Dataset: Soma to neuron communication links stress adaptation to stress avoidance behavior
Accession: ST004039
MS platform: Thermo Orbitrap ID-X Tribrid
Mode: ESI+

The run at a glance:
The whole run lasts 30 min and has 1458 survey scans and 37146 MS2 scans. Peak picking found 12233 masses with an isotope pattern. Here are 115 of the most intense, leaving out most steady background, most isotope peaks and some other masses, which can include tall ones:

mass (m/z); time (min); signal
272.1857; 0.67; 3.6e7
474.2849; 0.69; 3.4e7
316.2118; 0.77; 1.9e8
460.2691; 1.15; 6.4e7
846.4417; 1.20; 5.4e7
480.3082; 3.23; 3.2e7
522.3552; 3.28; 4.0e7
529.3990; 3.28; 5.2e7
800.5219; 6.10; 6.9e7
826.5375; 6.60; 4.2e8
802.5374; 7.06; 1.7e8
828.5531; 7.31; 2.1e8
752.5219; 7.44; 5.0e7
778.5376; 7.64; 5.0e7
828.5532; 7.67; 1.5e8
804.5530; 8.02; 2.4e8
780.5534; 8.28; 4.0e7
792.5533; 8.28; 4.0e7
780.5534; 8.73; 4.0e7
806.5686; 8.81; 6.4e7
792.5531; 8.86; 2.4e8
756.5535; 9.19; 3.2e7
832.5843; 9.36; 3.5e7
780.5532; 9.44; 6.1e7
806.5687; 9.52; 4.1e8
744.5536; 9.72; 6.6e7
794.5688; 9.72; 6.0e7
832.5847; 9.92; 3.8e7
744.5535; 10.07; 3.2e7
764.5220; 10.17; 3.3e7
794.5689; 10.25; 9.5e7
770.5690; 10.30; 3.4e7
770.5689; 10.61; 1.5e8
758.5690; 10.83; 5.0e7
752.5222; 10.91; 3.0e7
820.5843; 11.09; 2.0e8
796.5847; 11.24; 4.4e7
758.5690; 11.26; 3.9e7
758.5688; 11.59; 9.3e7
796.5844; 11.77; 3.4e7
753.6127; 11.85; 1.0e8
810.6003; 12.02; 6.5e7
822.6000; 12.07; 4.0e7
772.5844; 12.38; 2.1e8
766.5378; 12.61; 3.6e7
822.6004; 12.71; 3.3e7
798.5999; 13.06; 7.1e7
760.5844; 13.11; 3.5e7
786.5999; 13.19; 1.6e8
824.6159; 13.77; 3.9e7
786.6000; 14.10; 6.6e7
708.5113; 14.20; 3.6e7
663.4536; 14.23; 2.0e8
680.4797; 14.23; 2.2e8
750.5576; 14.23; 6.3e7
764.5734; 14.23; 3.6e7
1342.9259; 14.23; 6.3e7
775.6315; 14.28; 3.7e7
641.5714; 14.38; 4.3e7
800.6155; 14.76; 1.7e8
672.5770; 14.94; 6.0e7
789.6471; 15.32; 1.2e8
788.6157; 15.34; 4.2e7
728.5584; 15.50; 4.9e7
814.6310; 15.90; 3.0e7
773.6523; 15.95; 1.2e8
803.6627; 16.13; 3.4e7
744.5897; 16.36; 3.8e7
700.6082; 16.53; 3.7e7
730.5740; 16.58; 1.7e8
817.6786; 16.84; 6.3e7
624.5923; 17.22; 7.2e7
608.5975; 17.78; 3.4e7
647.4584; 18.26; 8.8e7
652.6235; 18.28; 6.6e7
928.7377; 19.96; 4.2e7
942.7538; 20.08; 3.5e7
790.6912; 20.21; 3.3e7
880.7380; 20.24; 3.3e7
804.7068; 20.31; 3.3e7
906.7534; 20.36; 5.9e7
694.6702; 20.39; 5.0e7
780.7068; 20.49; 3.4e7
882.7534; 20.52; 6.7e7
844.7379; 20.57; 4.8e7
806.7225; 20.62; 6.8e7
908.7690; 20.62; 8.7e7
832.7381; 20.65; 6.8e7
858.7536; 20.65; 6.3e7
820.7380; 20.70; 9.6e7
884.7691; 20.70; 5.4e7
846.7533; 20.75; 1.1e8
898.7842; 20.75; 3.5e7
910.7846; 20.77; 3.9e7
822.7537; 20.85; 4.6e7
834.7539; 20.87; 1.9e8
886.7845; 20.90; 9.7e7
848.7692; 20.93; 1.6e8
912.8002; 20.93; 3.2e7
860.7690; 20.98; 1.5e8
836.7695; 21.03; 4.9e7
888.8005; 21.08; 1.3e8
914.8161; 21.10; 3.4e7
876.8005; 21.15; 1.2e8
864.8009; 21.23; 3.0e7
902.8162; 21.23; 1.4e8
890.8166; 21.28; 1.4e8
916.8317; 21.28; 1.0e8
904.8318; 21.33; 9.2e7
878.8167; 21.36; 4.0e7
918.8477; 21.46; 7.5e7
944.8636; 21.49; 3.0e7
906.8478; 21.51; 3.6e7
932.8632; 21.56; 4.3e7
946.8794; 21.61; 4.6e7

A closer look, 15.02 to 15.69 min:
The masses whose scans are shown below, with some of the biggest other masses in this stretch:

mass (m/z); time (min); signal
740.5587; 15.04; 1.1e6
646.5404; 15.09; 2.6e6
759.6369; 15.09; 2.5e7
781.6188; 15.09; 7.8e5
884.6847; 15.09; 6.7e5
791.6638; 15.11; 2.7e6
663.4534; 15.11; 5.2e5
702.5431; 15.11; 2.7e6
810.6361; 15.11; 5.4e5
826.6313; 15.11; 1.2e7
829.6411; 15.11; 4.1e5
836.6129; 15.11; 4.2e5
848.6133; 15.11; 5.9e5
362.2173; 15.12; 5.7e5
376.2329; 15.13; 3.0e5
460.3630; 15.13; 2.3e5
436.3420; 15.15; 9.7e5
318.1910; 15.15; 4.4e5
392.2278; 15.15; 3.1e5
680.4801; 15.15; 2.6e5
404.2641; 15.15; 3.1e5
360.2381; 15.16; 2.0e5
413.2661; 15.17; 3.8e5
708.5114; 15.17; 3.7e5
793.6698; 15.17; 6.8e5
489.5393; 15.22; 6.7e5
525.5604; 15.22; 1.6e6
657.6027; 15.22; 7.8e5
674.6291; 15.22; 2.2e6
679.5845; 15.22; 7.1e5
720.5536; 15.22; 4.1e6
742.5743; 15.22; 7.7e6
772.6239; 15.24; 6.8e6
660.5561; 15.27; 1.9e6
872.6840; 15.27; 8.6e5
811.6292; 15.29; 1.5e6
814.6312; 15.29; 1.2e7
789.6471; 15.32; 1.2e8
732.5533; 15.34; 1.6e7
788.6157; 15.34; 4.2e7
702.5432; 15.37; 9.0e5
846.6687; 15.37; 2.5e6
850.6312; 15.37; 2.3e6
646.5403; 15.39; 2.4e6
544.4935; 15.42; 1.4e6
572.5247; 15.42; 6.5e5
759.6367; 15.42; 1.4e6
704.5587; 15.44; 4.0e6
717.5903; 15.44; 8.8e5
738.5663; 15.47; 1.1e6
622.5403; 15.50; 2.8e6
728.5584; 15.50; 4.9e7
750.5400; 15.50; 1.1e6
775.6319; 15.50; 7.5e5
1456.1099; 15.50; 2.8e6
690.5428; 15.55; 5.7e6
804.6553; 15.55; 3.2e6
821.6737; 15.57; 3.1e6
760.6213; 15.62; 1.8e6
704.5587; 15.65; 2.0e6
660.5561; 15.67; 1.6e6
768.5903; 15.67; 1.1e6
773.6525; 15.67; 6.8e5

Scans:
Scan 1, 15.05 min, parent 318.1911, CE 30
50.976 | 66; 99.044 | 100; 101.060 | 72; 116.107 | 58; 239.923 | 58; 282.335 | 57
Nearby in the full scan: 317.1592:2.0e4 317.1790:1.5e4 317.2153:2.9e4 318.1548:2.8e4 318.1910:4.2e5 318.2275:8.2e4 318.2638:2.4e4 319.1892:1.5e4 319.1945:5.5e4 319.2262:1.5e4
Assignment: Ion formula C15H28NO6+; adduct and structure open. This scan alone may not settle the call.
Annotated peaks: 116.107 C6H14NO+ | 101.060 C5H9O2+ | 99.044 C5H7O2+

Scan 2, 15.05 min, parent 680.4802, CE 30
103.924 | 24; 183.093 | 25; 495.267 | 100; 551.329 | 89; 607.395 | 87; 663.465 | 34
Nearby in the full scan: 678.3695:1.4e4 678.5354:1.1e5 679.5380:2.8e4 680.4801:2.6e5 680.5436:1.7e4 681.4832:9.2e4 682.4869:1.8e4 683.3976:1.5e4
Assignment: Best ion formula, uncertain: C42H67NO4P+. This scan alone may not settle the call.

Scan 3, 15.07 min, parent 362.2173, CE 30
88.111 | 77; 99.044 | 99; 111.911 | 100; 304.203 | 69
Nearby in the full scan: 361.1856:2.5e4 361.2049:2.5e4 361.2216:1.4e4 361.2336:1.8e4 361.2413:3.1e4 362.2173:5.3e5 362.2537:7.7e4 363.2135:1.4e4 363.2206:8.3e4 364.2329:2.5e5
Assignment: Best ion formula, uncertain: C17H32NO7+. This scan alone may not settle the call.
Annotated peaks: 99.044 C5H7O2+ | 88.111 C5H14N+

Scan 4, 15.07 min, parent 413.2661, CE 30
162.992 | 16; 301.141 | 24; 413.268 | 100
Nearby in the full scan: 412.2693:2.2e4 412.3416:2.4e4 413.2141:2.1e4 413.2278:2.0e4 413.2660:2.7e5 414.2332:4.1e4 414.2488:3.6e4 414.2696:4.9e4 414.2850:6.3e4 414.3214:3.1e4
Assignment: Ion C24H38NaO4+, likely [M+Na]+ of C24H38O4; structure open. Class: Benzene and substituted derivatives. This scan alone may not settle the call.
Chance of each structure for C24H38O4 [M+Na]+: Dioctyl Phthalate, CCCCCCCCOC(=O)c1ccccc1C(=O)OCCCCCCCC 0.29 | Diisooctyl phthalate, CC(C)CCCCCOC(=O)c1ccccc1C(=O)OCCCCCC(C)C 0.06 | something else 0.65
Annotated peaks: 413.268 C24H38NaO4+ precursor | 301.141 C16H22NaO4+

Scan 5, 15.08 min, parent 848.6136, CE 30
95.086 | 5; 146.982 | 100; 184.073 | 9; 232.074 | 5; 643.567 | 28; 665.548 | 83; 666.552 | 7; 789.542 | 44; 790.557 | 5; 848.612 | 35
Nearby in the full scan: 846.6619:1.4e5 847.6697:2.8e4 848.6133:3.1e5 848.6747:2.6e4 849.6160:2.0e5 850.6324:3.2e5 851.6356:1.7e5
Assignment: Best ion formula, uncertain: C47H88NNaO8P+.
Annotated peaks: 848.612 C47H88NNaO8P+ precursor | 643.567 C45H73NO+• | 232.074 C16H10NO+ | 146.982 C2H5NaO4P+ | 95.086 C7H11+

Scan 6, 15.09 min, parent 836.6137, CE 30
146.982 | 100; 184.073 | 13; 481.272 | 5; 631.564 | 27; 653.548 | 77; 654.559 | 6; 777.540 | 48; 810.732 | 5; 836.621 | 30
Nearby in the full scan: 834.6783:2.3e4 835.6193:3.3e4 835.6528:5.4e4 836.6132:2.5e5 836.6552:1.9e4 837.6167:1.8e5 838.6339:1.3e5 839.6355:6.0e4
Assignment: Likely the lipid PC 38:2 (C46H88NO8P, [M+Na]+). This ion alone may not settle the call.
Annotated peaks: 836.621 C46H88NNaO8P+ precursor | 777.540 C43H79NaO8P+ loss of C3H9N | 631.564 C41H75O4+ | 146.982 C2H5NaO4P+

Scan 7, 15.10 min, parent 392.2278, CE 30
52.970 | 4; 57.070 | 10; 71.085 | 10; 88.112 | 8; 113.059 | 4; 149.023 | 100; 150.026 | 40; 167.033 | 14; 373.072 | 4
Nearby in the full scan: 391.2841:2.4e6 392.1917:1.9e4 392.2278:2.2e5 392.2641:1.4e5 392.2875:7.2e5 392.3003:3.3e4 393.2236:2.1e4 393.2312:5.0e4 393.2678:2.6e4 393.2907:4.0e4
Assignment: Best ion formula, uncertain: C18H34NO8+. This spectrum alone may not be enough to confirm it. The spectrum may be mixed.
Annotated peaks: 167.033 C8H7O4+ | 149.023 C8H5O3+ | 113.059 C6H9O2+ | 71.085 C5H11+ | 57.070 C4H9+

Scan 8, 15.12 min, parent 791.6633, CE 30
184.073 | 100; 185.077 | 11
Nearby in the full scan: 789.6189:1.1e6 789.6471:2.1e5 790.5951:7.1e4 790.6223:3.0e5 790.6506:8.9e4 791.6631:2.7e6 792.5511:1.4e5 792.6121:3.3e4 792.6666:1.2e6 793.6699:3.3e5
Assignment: Best ion formula, uncertain: C44H92N2O7P+.
Annotated peaks: 184.073 C5H15NO4P+

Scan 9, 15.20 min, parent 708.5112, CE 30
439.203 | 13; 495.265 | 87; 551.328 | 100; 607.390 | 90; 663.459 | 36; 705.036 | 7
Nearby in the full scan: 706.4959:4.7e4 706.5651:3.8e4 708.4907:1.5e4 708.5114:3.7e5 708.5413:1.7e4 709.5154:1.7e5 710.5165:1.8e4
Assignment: Candidate ion formulas, none certain: C44H71NO4P+, score 0.29. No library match.

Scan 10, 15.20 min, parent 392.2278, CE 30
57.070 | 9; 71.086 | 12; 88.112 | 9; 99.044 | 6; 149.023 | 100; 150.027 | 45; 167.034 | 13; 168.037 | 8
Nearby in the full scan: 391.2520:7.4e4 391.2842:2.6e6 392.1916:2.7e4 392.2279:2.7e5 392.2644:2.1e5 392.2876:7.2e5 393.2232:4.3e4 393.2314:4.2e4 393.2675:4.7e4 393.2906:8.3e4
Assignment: Best ion formula, uncertain: C18H34NO8+. This spectrum alone may not be enough to confirm it. The spectrum may be mixed.
Annotated peaks: 167.034 C8H7O4+ | 149.023 C8H5O3+ | 99.044 C5H7O2+ | 71.086 C5H11+ | 57.070 C4H9+

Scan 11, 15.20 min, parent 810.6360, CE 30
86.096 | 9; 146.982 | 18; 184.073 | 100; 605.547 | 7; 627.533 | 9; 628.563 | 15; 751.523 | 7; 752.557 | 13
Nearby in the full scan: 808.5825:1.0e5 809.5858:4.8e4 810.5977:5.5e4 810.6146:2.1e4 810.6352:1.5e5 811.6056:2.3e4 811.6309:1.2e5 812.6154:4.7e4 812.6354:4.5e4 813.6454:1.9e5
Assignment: Ion formula C47H89NO7P+; adduct and structure open. Class: Glycerophospholipids. This scan alone may not settle the call.
Annotated peaks: 752.557 C43H79NO7P+ loss of C4H10 | 627.533 C41H71O4+ | 184.073 C5H15NO4P+ | 86.096 C5H12N+

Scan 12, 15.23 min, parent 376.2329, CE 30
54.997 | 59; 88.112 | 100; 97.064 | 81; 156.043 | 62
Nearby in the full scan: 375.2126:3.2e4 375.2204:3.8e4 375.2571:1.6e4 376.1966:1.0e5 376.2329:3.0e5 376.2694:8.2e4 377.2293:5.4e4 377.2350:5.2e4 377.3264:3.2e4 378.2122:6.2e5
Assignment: Best ion formula, uncertain: C18H34NO7+. This scan alone may not settle the call.
Annotated peaks: 156.043 C10H6NO+ | 97.064 C6H9O+ | 88.112 C5H14N+

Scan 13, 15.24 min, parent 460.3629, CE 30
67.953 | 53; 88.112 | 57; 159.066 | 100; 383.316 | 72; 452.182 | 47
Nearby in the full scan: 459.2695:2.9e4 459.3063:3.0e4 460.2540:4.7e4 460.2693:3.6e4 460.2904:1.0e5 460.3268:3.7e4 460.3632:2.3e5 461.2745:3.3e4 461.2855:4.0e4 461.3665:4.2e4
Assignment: Best ion formula, uncertain: C25H50NO6+.

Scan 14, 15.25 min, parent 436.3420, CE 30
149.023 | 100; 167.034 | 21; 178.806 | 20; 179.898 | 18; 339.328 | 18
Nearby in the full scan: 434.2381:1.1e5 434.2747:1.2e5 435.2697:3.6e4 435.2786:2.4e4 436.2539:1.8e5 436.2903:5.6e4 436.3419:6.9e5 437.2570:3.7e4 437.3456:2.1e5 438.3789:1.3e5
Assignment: Best ion formula, uncertain: C26H46NO4+. Class: Benzene and substituted derivatives.
Chance of each structure for C26H42O4 [M+NH4]+: Dinonyl phthalate, CCCCCCCCCOC(=O)c1ccccc1C(=O)OCCCCCCCCC 0.14 | 2-octadecoxycarbonylbenzoic acid, CCCCCCCCCCCCCCCCCCOC(=O)c1ccccc1C(=O)O 0.05 | bis(2-ethylheptyl) benzene-1,2-dicarboxylate, CCCCCC(CC)COC(=O)c1ccccc1C(=O)OCC(CC)CCCCC 0.05 | Octyl decyl phthalate, CCCCCCCCCCOC(=O)c1ccccc1C(=O)OCCCCCCCC 0.04 | something else 0.72
Annotated peaks: 167.034 C8H7O4+ | 149.023 C8H5O3+

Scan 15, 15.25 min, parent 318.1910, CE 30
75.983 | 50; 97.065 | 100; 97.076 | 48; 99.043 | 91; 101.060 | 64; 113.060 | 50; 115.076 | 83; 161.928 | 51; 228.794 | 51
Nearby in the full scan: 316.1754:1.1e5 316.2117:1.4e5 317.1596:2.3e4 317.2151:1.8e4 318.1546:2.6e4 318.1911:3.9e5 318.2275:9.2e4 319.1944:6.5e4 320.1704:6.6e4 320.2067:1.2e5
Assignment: Best ion formula, uncertain: C15H28NO6+.
Annotated peaks: 115.076 C6H11O2+ | 113.060 C6H9O2+ | 101.060 C5H9O2+ | 99.043 C5H7O2+ | 97.065 C6H9O+

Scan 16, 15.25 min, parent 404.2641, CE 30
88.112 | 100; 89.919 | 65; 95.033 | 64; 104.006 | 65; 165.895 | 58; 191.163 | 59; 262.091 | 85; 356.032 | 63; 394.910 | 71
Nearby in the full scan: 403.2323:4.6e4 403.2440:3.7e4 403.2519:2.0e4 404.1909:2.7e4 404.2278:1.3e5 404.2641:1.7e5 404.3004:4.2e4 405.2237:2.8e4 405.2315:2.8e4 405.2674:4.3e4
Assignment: Best ion formula, uncertain: C20H38NO7+. This ion alone may not settle the call. Much of the strong signal is not assigned to this ion. The spectrum may be mixed.

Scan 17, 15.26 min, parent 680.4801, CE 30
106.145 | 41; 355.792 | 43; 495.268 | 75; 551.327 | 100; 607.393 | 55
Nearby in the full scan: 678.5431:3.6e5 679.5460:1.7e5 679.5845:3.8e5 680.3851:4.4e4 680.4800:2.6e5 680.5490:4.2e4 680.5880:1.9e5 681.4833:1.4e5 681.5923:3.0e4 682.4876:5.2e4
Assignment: Best ion formula, uncertain: C42H67NO4P+. This scan alone may not settle the call. The spectrum may be mixed.

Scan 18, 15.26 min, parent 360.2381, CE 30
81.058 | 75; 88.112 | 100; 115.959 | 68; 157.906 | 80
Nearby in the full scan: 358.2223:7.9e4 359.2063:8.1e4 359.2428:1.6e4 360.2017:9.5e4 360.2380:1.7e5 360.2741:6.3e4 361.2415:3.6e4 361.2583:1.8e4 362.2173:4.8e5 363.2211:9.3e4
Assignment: Best ion formula, uncertain: C18H34NO6+. This ion alone may not settle the call.
Annotated peaks: 88.112 C5H14N+

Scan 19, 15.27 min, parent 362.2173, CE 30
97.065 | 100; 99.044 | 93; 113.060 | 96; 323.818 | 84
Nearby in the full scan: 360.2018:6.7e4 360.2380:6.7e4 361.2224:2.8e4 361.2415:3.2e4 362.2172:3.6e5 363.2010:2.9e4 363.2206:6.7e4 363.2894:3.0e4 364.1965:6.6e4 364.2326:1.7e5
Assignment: Best ion formula, uncertain: C17H32NO7+.
Chance of each structure for C17H28O7 [M+NH4]+: [6-oxo-6-(2-prop-2-enoyloxyethoxy)hexyl] 6-hydroxyhexanoate, C=CC(=O)OCCOC(=O)CCCCCOC(=O)CCCCCO 0.18 | something else 0.82
Annotated peaks: 113.060 C6H9O2+ | 99.044 C5H7O2+ | 97.065 C6H9O+

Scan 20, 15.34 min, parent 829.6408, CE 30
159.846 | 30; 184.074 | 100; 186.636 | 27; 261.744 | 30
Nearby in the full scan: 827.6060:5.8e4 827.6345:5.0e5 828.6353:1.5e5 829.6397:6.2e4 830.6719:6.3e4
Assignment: Best ion formula, uncertain: C46H90N2O8P+. This ion alone may not settle the call.

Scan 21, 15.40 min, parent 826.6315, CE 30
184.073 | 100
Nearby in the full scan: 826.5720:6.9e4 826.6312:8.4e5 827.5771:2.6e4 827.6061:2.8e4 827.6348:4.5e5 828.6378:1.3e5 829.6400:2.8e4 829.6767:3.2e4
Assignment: Best ion formula, uncertain: C47H89NO8P+.
Annotated peaks: 184.073 C5H15NO4P+

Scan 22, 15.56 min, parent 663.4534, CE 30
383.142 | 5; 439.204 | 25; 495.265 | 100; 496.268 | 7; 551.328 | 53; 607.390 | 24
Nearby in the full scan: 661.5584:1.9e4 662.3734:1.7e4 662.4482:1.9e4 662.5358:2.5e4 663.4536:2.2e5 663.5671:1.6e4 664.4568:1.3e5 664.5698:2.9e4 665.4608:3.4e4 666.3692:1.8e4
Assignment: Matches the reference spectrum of Tris(2,4-di-tert-butylphenyl)phosphate. Formula C42H63O4P, ion [M+H]+, structure CC(C)(C)c1ccc(OP(=O)(Oc2ccc(C(C)(C)C)cc2C(C)(C)C)Oc2ccc(C(C)(C)C)cc2C(C)(C)C)c(C(C)(C)C)c1. Isomers are not excluded. Class: Organic acids and derivatives / Organic phosphoric acids and derivatives.
Annotated peaks: 607.390 C38H56O4P+ loss of C4H8 | 551.328 C34H48O4P+ | 495.265 C30H40O4P+

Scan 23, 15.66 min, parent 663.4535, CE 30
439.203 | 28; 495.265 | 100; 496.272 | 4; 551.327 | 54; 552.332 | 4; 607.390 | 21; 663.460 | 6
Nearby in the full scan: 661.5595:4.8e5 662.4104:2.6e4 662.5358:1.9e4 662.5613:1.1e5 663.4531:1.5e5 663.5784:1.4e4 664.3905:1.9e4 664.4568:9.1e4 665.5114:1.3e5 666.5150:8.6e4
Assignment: Tris(2,4-di-tert-butylphenyl)phosphate, C42H63O4P, [M+H]+, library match (level 2). SMILES CC(C)(C)c1ccc(OP(=O)(Oc2ccc(C(C)(C)C)cc2C(C)(C)C)Oc2ccc(C(C)(C)C)cc2C(C)(C)C)c(C(C)(C)C)c1 Isomers are not excluded. (Organic acids and derivatives / Organic phosphoric acids and derivatives).
Annotated peaks: 663.460 C42H64O4P+ precursor | 607.390 C38H56O4P+ loss of C4H8 | 551.327 C34H48O4P+ | 495.265 C30H40O4P+ | 439.203 C26H32O4P+

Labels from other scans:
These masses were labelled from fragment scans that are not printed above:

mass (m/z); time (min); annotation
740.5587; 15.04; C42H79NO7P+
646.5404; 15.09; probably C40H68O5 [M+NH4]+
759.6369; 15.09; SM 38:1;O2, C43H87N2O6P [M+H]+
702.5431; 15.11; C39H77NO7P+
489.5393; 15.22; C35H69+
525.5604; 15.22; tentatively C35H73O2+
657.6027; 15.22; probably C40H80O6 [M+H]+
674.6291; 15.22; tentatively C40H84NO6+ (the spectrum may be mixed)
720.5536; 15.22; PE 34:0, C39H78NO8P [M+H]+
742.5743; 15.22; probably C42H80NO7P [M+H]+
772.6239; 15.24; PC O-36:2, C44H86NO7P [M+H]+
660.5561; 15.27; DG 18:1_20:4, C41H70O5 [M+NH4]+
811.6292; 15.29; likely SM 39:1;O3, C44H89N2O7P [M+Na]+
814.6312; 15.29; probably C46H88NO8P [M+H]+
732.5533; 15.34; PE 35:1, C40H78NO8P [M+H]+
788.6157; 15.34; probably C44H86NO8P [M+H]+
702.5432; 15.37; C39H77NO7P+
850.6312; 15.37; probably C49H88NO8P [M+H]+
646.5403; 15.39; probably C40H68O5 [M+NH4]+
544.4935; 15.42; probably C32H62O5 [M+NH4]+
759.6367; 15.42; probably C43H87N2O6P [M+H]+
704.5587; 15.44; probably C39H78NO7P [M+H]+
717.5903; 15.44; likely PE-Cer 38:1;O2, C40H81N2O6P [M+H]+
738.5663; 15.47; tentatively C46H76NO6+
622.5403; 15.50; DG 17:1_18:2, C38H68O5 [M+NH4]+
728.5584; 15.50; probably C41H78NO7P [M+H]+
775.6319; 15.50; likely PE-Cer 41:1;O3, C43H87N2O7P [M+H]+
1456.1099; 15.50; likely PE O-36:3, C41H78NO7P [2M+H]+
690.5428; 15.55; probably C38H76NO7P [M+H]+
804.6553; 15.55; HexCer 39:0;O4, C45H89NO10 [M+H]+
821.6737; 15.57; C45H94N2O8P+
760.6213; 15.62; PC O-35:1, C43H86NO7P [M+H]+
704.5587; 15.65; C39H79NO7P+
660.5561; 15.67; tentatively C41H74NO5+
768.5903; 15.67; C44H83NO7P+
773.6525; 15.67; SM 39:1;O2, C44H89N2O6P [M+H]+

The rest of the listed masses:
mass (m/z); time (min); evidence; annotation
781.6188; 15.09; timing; probably [M+Na]+ of the molecule that gives 759.6369 (SM 38:1;O2)
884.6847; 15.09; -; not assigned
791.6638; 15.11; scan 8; tentatively C44H92N2O7P+
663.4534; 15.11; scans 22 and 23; putatively Tris(2,4-di-tert-butylphenyl)phosphate, C42H63O4P [M+H]+, usually a lab contaminant
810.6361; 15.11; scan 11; probably C47H89NO7P+
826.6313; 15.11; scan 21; tentatively C47H89NO8P+
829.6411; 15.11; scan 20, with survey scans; probably an isotope peak of 826.6313, and not the ion that its scan alone suggests
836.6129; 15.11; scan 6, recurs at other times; likely PC 38:2, C46H88NO8P [M+Na]+ (perhaps background, or a peak's tail)
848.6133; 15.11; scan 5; tentatively C47H88NNaO8P+
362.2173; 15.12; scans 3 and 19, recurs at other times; tentatively C17H32NO7+ (perhaps background, or a peak's tail)
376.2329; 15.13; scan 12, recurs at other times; tentatively C18H34NO7+ (perhaps background, or a peak's tail)
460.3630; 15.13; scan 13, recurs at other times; tentatively C25H50NO6+ (perhaps background, or a peak's tail)
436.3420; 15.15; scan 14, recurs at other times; tentatively C26H46NO4+ (perhaps background, or a peak's tail)
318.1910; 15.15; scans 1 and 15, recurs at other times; probably C15H28NO6+ (perhaps background, or a peak's tail)
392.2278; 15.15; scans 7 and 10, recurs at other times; tentatively C18H34NO8+ (the spectrum may be mixed) (perhaps background, or a peak's tail)
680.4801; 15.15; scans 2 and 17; tentatively C42H67NO4P+
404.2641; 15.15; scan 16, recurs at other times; tentatively C20H38NO7+ (the spectrum may be mixed) (perhaps background, or a peak's tail)
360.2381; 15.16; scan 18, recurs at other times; tentatively C18H34NO6+ (perhaps background, or a peak's tail)
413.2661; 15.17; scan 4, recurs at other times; probably C24H38O4 [M+Na]+ (perhaps background, or a peak's tail)
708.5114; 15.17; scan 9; not assigned
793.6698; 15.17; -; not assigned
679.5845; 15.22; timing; probably [M+Na]+ of the molecule that gives 657.6027 (C40H80O6)
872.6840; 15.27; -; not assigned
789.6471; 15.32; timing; probably [M+H]+ of the molecule that gives 811.6292 (likely SM 39:1;O3)
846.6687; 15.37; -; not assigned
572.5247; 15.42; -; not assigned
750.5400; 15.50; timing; probably [M+Na]+ of the molecule that gives 728.5584 (C41H78NO7P)

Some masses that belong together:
- At 15.09 min, 2 masses probably come from one molecule, SM 38:1;O2 (C43H87N2O6P): 759.6369 [M+H]+ and 781.6188 [M+Na]+.
- At 15.22 min, 2 masses probably come from one molecule, C40H80O6: 657.6027 [M+H]+ and 679.5845 [M+Na]+.
- At 15.29 min, 2 masses probably come from one molecule, likely SM 39:1;O3 (C44H89N2O7P): 811.6292 [M+Na]+ and 789.6471 [M+H]+.
- At 15.50 min, 2 masses probably come from one molecule, C41H78NO7P: 728.5584 [M+H]+ and 750.5400 [M+Na]+.